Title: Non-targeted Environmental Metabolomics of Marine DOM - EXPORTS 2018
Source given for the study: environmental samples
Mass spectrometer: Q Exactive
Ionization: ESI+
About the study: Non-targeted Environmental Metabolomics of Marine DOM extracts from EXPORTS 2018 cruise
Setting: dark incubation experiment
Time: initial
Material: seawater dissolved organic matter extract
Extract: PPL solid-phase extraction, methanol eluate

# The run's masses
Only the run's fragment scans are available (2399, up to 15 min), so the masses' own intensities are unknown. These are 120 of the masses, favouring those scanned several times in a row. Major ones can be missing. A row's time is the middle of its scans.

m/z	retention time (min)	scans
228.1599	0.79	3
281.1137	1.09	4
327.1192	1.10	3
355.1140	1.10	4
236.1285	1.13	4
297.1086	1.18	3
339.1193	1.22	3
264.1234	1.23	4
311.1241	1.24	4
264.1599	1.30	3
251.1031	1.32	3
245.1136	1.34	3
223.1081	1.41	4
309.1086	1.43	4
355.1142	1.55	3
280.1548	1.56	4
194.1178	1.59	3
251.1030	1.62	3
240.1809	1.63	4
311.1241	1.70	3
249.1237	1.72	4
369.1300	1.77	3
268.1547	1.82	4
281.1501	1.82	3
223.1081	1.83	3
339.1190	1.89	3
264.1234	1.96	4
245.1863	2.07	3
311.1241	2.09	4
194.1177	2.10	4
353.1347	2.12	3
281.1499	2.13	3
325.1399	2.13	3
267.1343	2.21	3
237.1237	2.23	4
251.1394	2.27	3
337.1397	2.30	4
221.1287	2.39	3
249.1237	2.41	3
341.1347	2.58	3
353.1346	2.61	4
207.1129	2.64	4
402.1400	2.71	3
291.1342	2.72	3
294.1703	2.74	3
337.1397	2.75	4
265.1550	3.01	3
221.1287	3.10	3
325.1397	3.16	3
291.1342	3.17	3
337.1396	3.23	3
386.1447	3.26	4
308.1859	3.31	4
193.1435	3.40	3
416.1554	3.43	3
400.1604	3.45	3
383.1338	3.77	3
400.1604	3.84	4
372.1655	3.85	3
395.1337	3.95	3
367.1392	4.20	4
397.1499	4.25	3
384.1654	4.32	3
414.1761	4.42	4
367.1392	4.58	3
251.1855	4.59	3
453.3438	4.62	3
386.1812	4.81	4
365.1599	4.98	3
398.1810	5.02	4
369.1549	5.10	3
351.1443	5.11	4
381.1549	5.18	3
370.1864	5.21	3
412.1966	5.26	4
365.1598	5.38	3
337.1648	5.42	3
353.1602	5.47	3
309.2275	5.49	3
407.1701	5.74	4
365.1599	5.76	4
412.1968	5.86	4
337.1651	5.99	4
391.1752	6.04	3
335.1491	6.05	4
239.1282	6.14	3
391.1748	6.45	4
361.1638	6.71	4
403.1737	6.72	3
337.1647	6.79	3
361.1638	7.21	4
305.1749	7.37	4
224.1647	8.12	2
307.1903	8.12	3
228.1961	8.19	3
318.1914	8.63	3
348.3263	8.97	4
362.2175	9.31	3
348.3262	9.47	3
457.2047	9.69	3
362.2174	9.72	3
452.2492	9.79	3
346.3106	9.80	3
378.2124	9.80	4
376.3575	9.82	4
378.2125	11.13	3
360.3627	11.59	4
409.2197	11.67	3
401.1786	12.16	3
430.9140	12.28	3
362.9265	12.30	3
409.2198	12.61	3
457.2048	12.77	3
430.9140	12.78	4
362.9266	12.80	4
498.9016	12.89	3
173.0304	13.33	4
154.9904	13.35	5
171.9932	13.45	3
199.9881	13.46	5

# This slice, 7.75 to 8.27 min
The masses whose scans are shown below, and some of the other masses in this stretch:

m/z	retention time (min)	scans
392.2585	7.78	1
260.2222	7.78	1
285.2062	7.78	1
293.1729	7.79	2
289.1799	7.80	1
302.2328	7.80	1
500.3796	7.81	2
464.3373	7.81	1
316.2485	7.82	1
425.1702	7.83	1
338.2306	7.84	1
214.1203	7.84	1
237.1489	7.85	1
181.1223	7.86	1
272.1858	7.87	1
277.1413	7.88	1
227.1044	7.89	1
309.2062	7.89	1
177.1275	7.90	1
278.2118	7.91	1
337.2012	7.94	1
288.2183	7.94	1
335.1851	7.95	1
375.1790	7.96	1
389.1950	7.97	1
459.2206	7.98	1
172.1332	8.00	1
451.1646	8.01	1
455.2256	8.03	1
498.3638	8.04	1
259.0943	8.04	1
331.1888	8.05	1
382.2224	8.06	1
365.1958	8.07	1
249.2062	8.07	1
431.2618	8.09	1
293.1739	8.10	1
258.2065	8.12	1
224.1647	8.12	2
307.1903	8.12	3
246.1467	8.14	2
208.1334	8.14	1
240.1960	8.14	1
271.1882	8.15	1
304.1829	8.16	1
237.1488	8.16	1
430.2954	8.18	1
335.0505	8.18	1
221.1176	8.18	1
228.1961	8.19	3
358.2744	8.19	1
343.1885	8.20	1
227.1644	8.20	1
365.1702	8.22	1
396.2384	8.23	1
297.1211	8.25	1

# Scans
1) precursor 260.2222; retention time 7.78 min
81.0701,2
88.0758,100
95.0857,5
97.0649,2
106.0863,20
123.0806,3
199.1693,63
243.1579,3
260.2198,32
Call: C14H30NO3+; most likely C14H29NO3 as [M+H]+. No structure assigned. Class: Fatty Acyls.
Ranked candidates for C14H29NO3 [M+H]+:
N,N-bis(2-hydroxyethyl)decanamide, CCCCCCCCCC(=O)N(CCO)CCO, p=37%
2-(2-hydroxyethylamino)ethyl decanoate, CCCCCCCCCC(=O)OCCNCCO, p=8%
other, p=55%
Peak formulas, by exact mass:
88.0758 C4H10NO+
95.0857 C7H11+
106.0863 C4H12NO2+
199.1693 C12H23O2+ (loss of C2H7NO)
260.2198 C14H30NO3+ (precursor)

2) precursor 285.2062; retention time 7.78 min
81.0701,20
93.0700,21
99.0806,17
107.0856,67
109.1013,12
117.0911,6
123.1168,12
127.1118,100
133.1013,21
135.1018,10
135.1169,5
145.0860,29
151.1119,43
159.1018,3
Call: The ion is C16H29O4+.
Peak formulas, by exact mass:
81.0701 C6H9+
93.0700 C7H9+
99.0806 C6H11O+
107.0856 C8H11+
109.1013 C8H13+
117.0911 C6H13O2+
123.1168 C9H15+
127.1118 C8H15O+
133.1013 C10H13+
135.1018 C6H15O3+
135.1169 C10H15+
145.0860 C7H13O3+
151.1119 C10H15O+

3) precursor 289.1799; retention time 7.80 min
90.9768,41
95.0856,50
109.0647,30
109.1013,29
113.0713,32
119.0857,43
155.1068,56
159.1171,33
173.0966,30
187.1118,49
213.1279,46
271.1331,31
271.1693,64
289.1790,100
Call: The ion is C18H25O3+.
Peak formulas, by exact mass:
95.0856 C7H11+
109.0647 C7H9O+
109.1013 C8H13+
119.0857 C9H11+
155.1068 C9H15O2+
159.1171 C12H15+
173.0966 C12H13O+
187.1118 C13H15O+
213.1279 C15H17O+ (loss of C3H8O2)
271.1693 C18H23O2+ (loss of H2O)
289.1790 C18H25O3+ (precursor)

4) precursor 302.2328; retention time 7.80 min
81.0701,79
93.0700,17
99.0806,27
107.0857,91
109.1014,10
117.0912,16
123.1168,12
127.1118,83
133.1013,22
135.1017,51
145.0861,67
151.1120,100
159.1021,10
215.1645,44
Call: The ion is C16H32NO4+.
Peak formulas, by exact mass:
81.0701 C6H9+
93.0700 C7H9+
99.0806 C6H11O+
107.0857 C8H11+
109.1014 C8H13+
117.0912 C6H13O2+
123.1168 C9H15+
127.1118 C8H15O+
133.1013 C10H13+
135.1017 C6H15O3+
145.0861 C7H13O3+
151.1120 C10H15O+
159.1021 C8H15O3+
215.1645 C12H23O3+ (loss of C4H9NO)

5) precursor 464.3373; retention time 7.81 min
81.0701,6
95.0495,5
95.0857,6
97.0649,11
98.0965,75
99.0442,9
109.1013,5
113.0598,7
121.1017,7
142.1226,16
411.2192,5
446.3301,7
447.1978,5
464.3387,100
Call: C27H46NO5+; most likely C27H45NO5 as [M+H]+. No structure assigned.
Peak formulas, by exact mass:
81.0701 C6H9+
95.0495 C6H7O+
95.0857 C7H11+
97.0649 C6H9O+
98.0965 C6H12N+
99.0442 C5H7O2+
109.1013 C8H13+
113.0598 C6H9O2+
121.1017 C9H13+
142.1226 C8H16NO+
464.3387 C27H46NO5+ (precursor)

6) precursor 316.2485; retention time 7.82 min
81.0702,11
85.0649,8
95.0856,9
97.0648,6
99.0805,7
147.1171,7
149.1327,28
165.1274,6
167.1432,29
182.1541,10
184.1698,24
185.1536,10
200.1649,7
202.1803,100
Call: The ion is C17H34NO4+.
Peak formulas, by exact mass:
81.0702 C6H9+
85.0649 C5H9O+
95.0856 C7H11+
97.0648 C6H9O+
99.0805 C6H11O+
147.1171 C11H15+
149.1327 C11H17+
165.1274 C11H17O+
167.1432 C11H19O+
182.1541 C11H20NO+
184.1698 C11H22NO+
185.1536 C11H21O2+
200.1649 C11H22NO2+
202.1803 C11H24NO2+

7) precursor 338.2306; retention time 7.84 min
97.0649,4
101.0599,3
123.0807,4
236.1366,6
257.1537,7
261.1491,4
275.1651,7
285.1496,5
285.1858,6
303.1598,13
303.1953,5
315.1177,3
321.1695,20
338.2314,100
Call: The ion is C17H33NNaO4+. Another ion of the same compound would help confirm this.

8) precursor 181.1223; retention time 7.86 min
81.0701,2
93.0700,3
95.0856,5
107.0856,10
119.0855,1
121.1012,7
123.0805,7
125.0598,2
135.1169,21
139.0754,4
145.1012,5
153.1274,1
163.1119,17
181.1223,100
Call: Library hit: Dihydroactinidiolide; C11H16O2; [M+H]+; C1CCC2(C)OC(=O)C=C2C1(C)C. (Organoheterocyclic compounds > Benzofurans).
Peak formulas, by exact mass:
81.0701 C6H9+
93.0700 C7H9+ (loss of C4H8O2)
95.0856 C7H11+ (loss of C4H6O2)
107.0856 C8H11+ (loss of C3H6O2)
119.0855 C9H11+ (loss of C2H6O2)
121.1012 C9H13+ (loss of C2H4O2)
125.0598 C7H9O2+ (loss of C4H8)
135.1169 C10H15+ (loss of CH2O2)
139.0754 C8H11O2+ (loss of C3H6)
145.1012 C11H13+ (loss of 2 H2O)
153.1274 C10H17O+ (loss of CO)
163.1119 C11H15O+ (loss of H2O)
181.1223 C11H17O2+ (precursor)

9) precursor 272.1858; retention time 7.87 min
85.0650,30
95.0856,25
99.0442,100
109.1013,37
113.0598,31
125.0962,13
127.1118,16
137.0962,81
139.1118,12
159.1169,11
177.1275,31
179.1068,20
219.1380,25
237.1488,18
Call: The ion is C14H26NO4+.
Peak formulas, by exact mass:
85.0650 C5H9O+
95.0856 C7H11+
99.0442 C5H7O2+
109.1013 C8H13+
113.0598 C6H9O2+
125.0962 C8H13O+
127.1118 C8H15O+
137.0962 C9H13O+
139.1118 C9H15O+
159.1169 C12H15+
177.1275 C12H17O+
179.1068 C11H15O2+
219.1380 C14H19O2+ (loss of 2 H2O + NH3)
237.1488 C14H21O3+ (loss of H2O + NH3)

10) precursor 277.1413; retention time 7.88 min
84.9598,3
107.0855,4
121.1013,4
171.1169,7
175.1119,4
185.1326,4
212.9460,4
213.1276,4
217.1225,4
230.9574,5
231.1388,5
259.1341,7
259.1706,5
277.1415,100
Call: C14H22NaO4+; most likely C14H22O4 as [M+Na]+. No structure assigned. Another ion of the same compound would help confirm this.
Peak formulas, by exact mass:
107.0855 C8H11+
121.1013 C9H13+
171.1169 C13H15+
175.1119 C12H15O+
185.1326 C14H17+
217.1225 C14H17O2+
277.1415 C14H22NaO4+ (precursor)

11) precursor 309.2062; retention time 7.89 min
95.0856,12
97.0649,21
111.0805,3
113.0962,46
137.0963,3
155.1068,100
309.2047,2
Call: The ion is C18H29O4+. Class: Organooxygen compounds.
Peak formulas, by exact mass:
95.0856 C7H11+
97.0649 C6H9O+
113.0962 C7H13O+
155.1068 C9H15O2+
309.2047 C18H29O4+ (precursor)

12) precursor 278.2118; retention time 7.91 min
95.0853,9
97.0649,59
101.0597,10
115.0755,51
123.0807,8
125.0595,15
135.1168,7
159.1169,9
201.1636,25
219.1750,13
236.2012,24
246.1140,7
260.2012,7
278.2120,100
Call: The ion is C17H28NO2+.
Ranked candidates for C17H27NO2 [M+H]+:
CC(=O)NC1CCC(C)=CCC(C)(C)C=CC(=O)C1C, p=14%
CC(=O)NC1C(C(C)C)CCC(C)C12C=C(C)C(=O)C2 (in silico), p=4%
other, p=82%
Peak formulas, by exact mass:
95.0853 C7H11+
97.0649 C6H9O+
101.0597 C5H9O2+
115.0755 C6H11O2+
125.0595 C7H9O2+
135.1168 C10H15+
159.1169 C12H15+
201.1636 C15H21+ (loss of C2H7NO2)
219.1750 C15H23O+ (loss of C2H5NO)
236.2012 C15H26NO+ (loss of C2H2O)
260.2012 C17H26NO+ (loss of H2O)
278.2120 C17H28NO2+ (precursor)

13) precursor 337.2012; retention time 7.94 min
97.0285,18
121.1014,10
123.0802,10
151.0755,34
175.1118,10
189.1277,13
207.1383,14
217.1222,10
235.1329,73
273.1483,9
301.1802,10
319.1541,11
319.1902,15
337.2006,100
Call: The ion is C19H29O5+.
Peak formulas, by exact mass:
97.0285 C5H5O2+
121.1014 C9H13+
151.0755 C9H11O2+
175.1118 C12H15O+
189.1277 C13H17O+
207.1383 C13H19O2+
217.1222 C14H17O2+
235.1329 C14H19O3+
273.1483 C17H21O3+
301.1802 C19H25O3+ (loss of 2 H2O)
319.1902 C19H27O4+ (loss of H2O)
337.2006 C19H29O5+ (precursor)

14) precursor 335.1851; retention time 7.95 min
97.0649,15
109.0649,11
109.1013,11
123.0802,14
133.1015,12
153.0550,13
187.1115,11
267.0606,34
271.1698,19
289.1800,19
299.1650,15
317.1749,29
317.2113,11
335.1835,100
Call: Tentative composition C19H27O5+.
Peak formulas, by exact mass:
97.0649 C6H9O+
109.0649 C7H9O+
109.1013 C8H13+
133.1015 C10H13+
153.0550 C8H9O3+
187.1115 C13H15O+
271.1698 C18H23O2+ (loss of CH2O2 + H2O)
289.1800 C18H25O3+ (loss of CH2O2)
299.1650 C19H23O3+ (loss of 2 H2O)
317.1749 C19H25O4+ (loss of H2O)
335.1835 C19H27O5+ (precursor)

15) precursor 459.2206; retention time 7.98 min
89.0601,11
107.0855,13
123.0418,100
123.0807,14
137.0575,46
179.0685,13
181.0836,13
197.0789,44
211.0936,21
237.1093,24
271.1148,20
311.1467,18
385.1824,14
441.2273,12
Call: Tentative composition C20H36NaO10+. Another ion of the same compound would help confirm this.
Peak formulas, by exact mass:
89.0601 C4H9O2+
107.0855 C8H11+
123.0418 C5H8NaO2+
137.0575 C6H10NaO2+
179.0685 C8H12NaO3+
181.0836 C8H14NaO3+
197.0789 C8H14NaO4+
211.0936 C9H16NaO4+
237.1093 C11H18NaO4+
271.1148 C11H20NaO6+
311.1467 C14H24NaO6+
385.1824 C17H30NaO8+ (loss of C3H6O2)

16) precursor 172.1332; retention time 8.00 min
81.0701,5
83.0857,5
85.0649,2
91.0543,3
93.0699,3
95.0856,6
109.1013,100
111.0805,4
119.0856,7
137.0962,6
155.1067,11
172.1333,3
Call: C9H18NO2+; most likely C9H14O2 as [M+NH4]+. No structure assigned.
Peak formulas, by exact mass:
81.0701 C6H9+ (loss of C3H9NO2)
83.0857 C6H11+ (loss of C3H7NO2)
95.0856 C7H11+ (loss of C2H7NO2)
109.1013 C8H13+ (loss of CH5NO2)
119.0856 C9H11+ (loss of 2 H2O + NH3)
137.0962 C9H13O+ (loss of H2O + NH3)
155.1067 C9H15O2+ (loss of NH3)
172.1333 C9H18NO2+ (precursor)

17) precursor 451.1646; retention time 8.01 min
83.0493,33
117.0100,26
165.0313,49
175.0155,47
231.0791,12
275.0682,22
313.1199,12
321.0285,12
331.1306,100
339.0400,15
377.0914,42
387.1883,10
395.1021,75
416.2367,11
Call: Tentative composition C19H33O8P2+.
Peak formulas, by exact mass:
83.0493 C5H7O+
165.0313 C5H10O4P+
175.0155 C6H8O4P+
231.0791 C10H16O4P+
313.1199 C15H22O5P+
321.0285 C11H15O7P2+
339.0400 C11H17O8P2+
377.0914 C15H23O7P2+ (loss of C4H10O)
395.1021 C15H25O8P2+ (loss of C4H8)

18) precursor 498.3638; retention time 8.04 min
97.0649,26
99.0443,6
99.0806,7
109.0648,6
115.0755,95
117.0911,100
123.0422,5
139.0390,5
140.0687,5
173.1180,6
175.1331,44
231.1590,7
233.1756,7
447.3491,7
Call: C24H52NO9+; most likely C24H48O9 as [M+NH4]+. No structure assigned.
Peak formulas, by exact mass:
97.0649 C6H9O+
99.0443 C5H7O2+
99.0806 C6H11O+
109.0648 C7H9O+
115.0755 C6H11O2+
117.0911 C6H13O2+
139.0390 C7H7O3+
173.1180 C9H17O3+
175.1331 C9H19O3+
231.1590 C12H23O4+
233.1756 C12H25O4+

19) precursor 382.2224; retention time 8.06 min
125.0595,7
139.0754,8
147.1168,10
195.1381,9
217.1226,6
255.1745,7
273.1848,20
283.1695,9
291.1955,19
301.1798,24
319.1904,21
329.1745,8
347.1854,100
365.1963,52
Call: C20H32NO6+; most likely C20H28O6 as [M+NH4]+. No structure assigned.
Peak formulas, by exact mass:
125.0595 C7H9O2+
139.0754 C8H11O2+
147.1168 C11H15+
195.1381 C12H19O2+
217.1226 C14H17O2+
255.1745 C18H23O+
273.1848 C18H25O2+
283.1695 C19H23O2+
291.1955 C18H27O3+ (loss of C2H5NO3)
301.1798 C19H25O3+
319.1904 C19H27O4+ (loss of CH5NO2)
329.1745 C20H25O4+ (loss of 2 H2O + NH3)
347.1854 C20H27O5+ (loss of H2O + NH3)
365.1963 C20H29O6+ (loss of NH3)

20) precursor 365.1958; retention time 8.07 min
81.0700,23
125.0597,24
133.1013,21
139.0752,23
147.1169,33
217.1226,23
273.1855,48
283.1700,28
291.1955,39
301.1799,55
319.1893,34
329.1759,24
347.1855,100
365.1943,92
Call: Appears at about the same time as scan 19, and the two masses fit one molecule, C20H28O6, as [M+NH4]+ there and [M+H]+ here. So this ion is probably C20H29O6+.
Peak formulas, by exact mass:
81.0700 C6H9+
125.0597 C7H9O2+
133.1013 C10H13+
139.0752 C8H11O2+
147.1169 C11H15+
217.1226 C14H17O2+
273.1855 C18H25O2+ (loss of C2H4O4)
283.1700 C19H23O2+
291.1955 C18H27O3+ (loss of C2H2O3)
301.1799 C19H25O3+ (loss of CH2O2 + H2O)
329.1759 C20H25O4+ (loss of 2 H2O)
347.1855 C20H27O5+ (loss of H2O)
365.1943 C20H29O6+ (precursor)

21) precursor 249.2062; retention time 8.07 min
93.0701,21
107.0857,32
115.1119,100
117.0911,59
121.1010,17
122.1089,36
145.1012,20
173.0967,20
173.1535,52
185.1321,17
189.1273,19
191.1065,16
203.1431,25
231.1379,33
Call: C13H29O4+; most likely C13H28O4 as [M+H]+. No structure assigned. Class: Organooxygen compounds.
Peak formulas, by exact mass:
93.0701 C7H9+
107.0857 C8H11+
115.1119 C7H15O+
117.0911 C6H13O2+
121.1010 C9H13+
173.1535 C10H21O2+ (loss of C3H8O2)

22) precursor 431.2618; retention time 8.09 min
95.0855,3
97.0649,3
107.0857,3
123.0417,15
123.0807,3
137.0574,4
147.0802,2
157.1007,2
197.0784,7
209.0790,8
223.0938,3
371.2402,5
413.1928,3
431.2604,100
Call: Losses from the precursor: C2H4O2 to 371.2402. Low-mass fragments fit 147.0802 C10H11O+, 107.0857 C8H11+, 97.0649 C6H9O+, 95.0855 C7H11+. Formula candidates: C20H40NaO8+, score 0.20. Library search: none.

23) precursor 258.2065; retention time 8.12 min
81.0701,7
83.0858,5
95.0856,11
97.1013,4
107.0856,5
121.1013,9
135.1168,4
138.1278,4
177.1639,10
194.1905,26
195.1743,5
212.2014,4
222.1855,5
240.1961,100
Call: C14H28NO3+; most likely C14H27NO3 as [M+H]+. No structure assigned. Class: Fatty Acyls.
Ranked candidates for C14H27NO3 [M+H]+:
14-amino-14-oxotetradecanoic acid, NC(=O)CCCCCCCCCCCCC(=O)O (in silico), p=12%
14-amino-7-oxotetradecanoic acid, NCCCCCCCC(=O)CCCCCC(=O)O, p=6%
other, p=82%
Peak formulas, by exact mass:
81.0701 C6H9+
83.0858 C6H11+
95.0856 C7H11+
97.1013 C7H13+
107.0856 C8H11+
121.1013 C9H13+
135.1168 C10H15+
138.1278 C9H16N+
177.1639 C13H21+
194.1905 C13H24N+ (loss of CH2O2 + H2O)
195.1743 C13H23O+ (loss of CH5NO2)
212.2014 C13H26NO+ (loss of CH2O2)
222.1855 C14H24NO+ (loss of 2 H2O)
240.1961 C14H26NO2+ (loss of H2O)

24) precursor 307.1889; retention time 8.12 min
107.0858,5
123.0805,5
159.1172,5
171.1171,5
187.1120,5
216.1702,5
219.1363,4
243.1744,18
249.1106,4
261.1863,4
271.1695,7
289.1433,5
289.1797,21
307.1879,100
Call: Low-mass fragments fit 171.1171 C13H15+, 159.1172 C12H15+, 107.0858 C8H11+. No formula scored well. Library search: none.

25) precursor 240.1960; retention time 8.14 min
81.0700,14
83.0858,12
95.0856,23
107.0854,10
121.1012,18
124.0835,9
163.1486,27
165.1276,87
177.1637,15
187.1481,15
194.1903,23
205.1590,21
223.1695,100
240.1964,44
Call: Comes out with scan 23, and together they fit one molecule, C14H27NO3, as [M+H]+ there and [M+H-H2O]+ here. So this ion is probably C14H26NO2+.
Peak formulas, by exact mass:
81.0700 C6H9+
83.0858 C6H11+
95.0856 C7H11+
107.0854 C8H11+
121.1012 C9H13+
163.1486 C12H19+ (loss of C2H7NO2)
165.1276 C11H17O+ (loss of C3H9NO)
177.1637 C13H21+ (loss of CH5NO2)
187.1481 C14H19+ (loss of 2 H2O + NH3)
194.1903 C13H24N+ (loss of CH2O2)
205.1590 C14H21O+ (loss of H2O + NH3)
223.1695 C14H23O2+ (loss of NH3)
240.1964 C14H26NO2+ (precursor)

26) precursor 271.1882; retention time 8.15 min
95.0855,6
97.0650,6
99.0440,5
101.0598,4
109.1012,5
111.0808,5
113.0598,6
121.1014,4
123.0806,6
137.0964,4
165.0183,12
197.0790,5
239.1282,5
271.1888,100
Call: Elutes with scan 21, and the two masses fit one molecule, C13H28O4, as [M+H]+ there and [M+Na]+ here. So this ion is probably C13H28NaO4+.
Peak formulas, by exact mass:
95.0855 C7H11+
97.0650 C6H9O+
99.0440 C5H7O2+
101.0598 C5H9O2+
109.1012 C8H13+
111.0808 C7H11O+
113.0598 C6H9O2+
121.1014 C9H13+
137.0964 C9H13O+
271.1888 C13H28NaO4+ (precursor)

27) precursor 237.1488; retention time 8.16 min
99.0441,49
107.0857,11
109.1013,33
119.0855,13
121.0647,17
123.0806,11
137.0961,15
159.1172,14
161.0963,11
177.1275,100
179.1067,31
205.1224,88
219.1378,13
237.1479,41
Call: C14H21O3+; most likely C14H20O3 as [M+H]+. No structure assigned.
Peak formulas, by exact mass:
99.0441 C5H7O2+
107.0857 C8H11+
109.1013 C8H13+
119.0855 C9H11+
121.0647 C8H9O+
137.0961 C9H13O+
159.1172 C12H15+ (loss of C2H6O3)
161.0963 C11H13O+ (loss of C3H8O2)
177.1275 C12H17O+ (loss of C2H4O2)
179.1067 C11H15O2+ (loss of C3H6O)
205.1224 C13H17O2+ (loss of CH4O)
219.1378 C14H19O2+ (loss of H2O)
237.1479 C14H21O3+ (precursor)

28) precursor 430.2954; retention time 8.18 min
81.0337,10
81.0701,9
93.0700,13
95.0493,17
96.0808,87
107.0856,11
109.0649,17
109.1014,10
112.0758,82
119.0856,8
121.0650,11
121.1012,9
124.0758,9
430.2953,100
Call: The ion is C26H40NO4+.
Peak formulas, by exact mass:
81.0337 C5H5O+
81.0701 C6H9+
93.0700 C7H9+
95.0493 C6H7O+
96.0808 C6H10N+
107.0856 C8H11+
109.0649 C7H9O+
109.1014 C8H13+
112.0758 C6H10NO+
119.0856 C9H11+
121.0650 C8H9O+
121.1012 C9H13+
124.0758 C7H10NO+
430.2953 C26H40NO4+ (precursor)

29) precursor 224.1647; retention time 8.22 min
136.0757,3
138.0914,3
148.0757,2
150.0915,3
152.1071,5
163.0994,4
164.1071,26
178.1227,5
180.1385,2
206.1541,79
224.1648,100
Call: C13H22NO2+; most likely C13H21NO2 as [M+H]+. No structure assigned.
Peak formulas, by exact mass:
150.0915 C9H12NO+ (loss of C4H10O)
152.1071 C9H14NO+ (loss of C4H8O)
164.1071 C10H14NO+ (loss of C3H8O)
178.1227 C11H16NO+ (loss of C2H6O)
206.1541 C13H20NO+ (loss of H2O)
224.1648 C13H22NO2+ (precursor)

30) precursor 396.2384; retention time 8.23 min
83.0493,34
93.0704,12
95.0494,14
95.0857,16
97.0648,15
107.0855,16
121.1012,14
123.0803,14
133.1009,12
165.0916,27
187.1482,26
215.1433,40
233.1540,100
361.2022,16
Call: The ion is C21H34NO6+. Another ion of the same compound would help confirm this.
Peak formulas, by exact mass:
83.0493 C5H7O+
93.0704 C7H9+
95.0494 C6H7O+
95.0857 C7H11+
97.0648 C6H9O+
107.0855 C8H11+
121.1012 C9H13+
133.1009 C10H13+
165.0916 C10H13O2+
187.1482 C14H19+
215.1433 C15H19O+
233.1540 C15H21O2+
361.2022 C21H29O5+ (loss of H2O + NH3)

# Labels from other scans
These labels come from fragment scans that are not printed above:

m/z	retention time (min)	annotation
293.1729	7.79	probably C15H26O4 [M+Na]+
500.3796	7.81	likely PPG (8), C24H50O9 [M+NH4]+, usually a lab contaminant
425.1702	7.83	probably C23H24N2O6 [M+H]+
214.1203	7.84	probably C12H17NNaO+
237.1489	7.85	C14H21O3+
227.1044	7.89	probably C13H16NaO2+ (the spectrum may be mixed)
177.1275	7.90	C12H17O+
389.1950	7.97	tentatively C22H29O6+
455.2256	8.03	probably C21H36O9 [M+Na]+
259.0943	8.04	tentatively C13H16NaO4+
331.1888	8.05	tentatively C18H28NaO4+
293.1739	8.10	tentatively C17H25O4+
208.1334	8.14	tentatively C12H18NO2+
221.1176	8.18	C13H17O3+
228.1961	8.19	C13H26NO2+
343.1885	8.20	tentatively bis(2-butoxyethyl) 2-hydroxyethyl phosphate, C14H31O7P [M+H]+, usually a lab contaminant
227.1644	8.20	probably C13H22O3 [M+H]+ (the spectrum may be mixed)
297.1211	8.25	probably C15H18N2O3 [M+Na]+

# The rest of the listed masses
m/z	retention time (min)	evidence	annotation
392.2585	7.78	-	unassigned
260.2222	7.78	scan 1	probably C14H29NO3 [M+H]+
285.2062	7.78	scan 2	C16H29O4+
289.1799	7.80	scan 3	C18H25O3+
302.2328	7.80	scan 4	C16H32NO4+
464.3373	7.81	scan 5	probably C27H45NO5 [M+H]+
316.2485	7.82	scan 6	C17H34NO4+
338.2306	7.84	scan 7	probably C17H33NNaO4+
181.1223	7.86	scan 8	putatively Dihydroactinidiolide, C11H16O2 [M+H]+
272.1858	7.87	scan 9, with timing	probably [M+NH4]+ of the molecule that gives 277.1413 (C14H22O4)
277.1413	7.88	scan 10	probably C14H22O4 [M+Na]+
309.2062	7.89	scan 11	C18H29O4+
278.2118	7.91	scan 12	C17H28NO2+
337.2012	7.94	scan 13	C19H29O5+
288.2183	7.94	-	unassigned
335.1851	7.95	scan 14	tentatively C19H27O5+
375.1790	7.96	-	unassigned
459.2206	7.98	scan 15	tentatively C20H36NaO10+
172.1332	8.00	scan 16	probably C9H14O2 [M+NH4]+
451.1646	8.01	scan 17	tentatively C19H33O8P2+
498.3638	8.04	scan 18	probably C24H48O9 [M+NH4]+
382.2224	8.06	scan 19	probably C20H28O6 [M+NH4]+
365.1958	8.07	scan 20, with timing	probably [M+H]+ of the molecule that gives 382.2224 (C20H28O6)
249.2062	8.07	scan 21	probably C13H28O4 [M+H]+
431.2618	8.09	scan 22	unassigned
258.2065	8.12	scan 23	probably C14H27NO3 [M+H]+
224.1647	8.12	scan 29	probably C13H21NO2 [M+H]+
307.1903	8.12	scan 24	unassigned
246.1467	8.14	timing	probably [M+Na]+ of the molecule that gives 224.1647 (C13H21NO2)
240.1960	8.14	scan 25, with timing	probably [M+H-H2O]+ of the molecule that gives 258.2065 (C14H27NO3)
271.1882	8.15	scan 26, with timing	probably [M+Na]+ of the molecule that gives 249.2062 (C13H28O4)
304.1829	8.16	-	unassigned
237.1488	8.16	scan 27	probably C14H20O3 [M+H]+
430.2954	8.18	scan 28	C26H40NO4+
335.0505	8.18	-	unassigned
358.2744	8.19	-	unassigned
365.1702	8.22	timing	probably [M+Na]+ of the molecule that gives 343.1885 (tentatively bis(2-butoxyethyl) 2-hydroxyethyl phosphate), usually a lab contaminant
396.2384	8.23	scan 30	probably C21H34NO6+

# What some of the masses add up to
- At 7.88 min, 2 masses probably come from one molecule, C14H22O4: 277.1413 [M+Na]+ and 272.1858 [M+NH4]+.
- At 8.06 min, 2 masses probably come from one molecule, C20H28O6: 382.2224 [M+NH4]+ and 365.1958 [M+H]+.
- At 8.07 min, 2 masses probably come from one molecule, C13H28O4: 249.2062 [M+H]+ and 271.1882 [M+Na]+.
- At 8.12 min, 2 masses probably come from one molecule, C14H27NO3: 258.2065 [M+H]+ and 240.1960 [M+H-H2O]+.
- At 8.12 min, 2 masses probably come from one molecule, C13H21NO2: 224.1647 [M+H]+ and 246.1467 [M+Na]+.
- At 8.20 min, 2 masses probably come from one molecule, tentatively bis(2-butoxyethyl) 2-hydroxyethyl phosphate (C14H31O7P), usually a lab contaminant: 343.1885 [M+H]+ and 365.1702 [M+Na]+.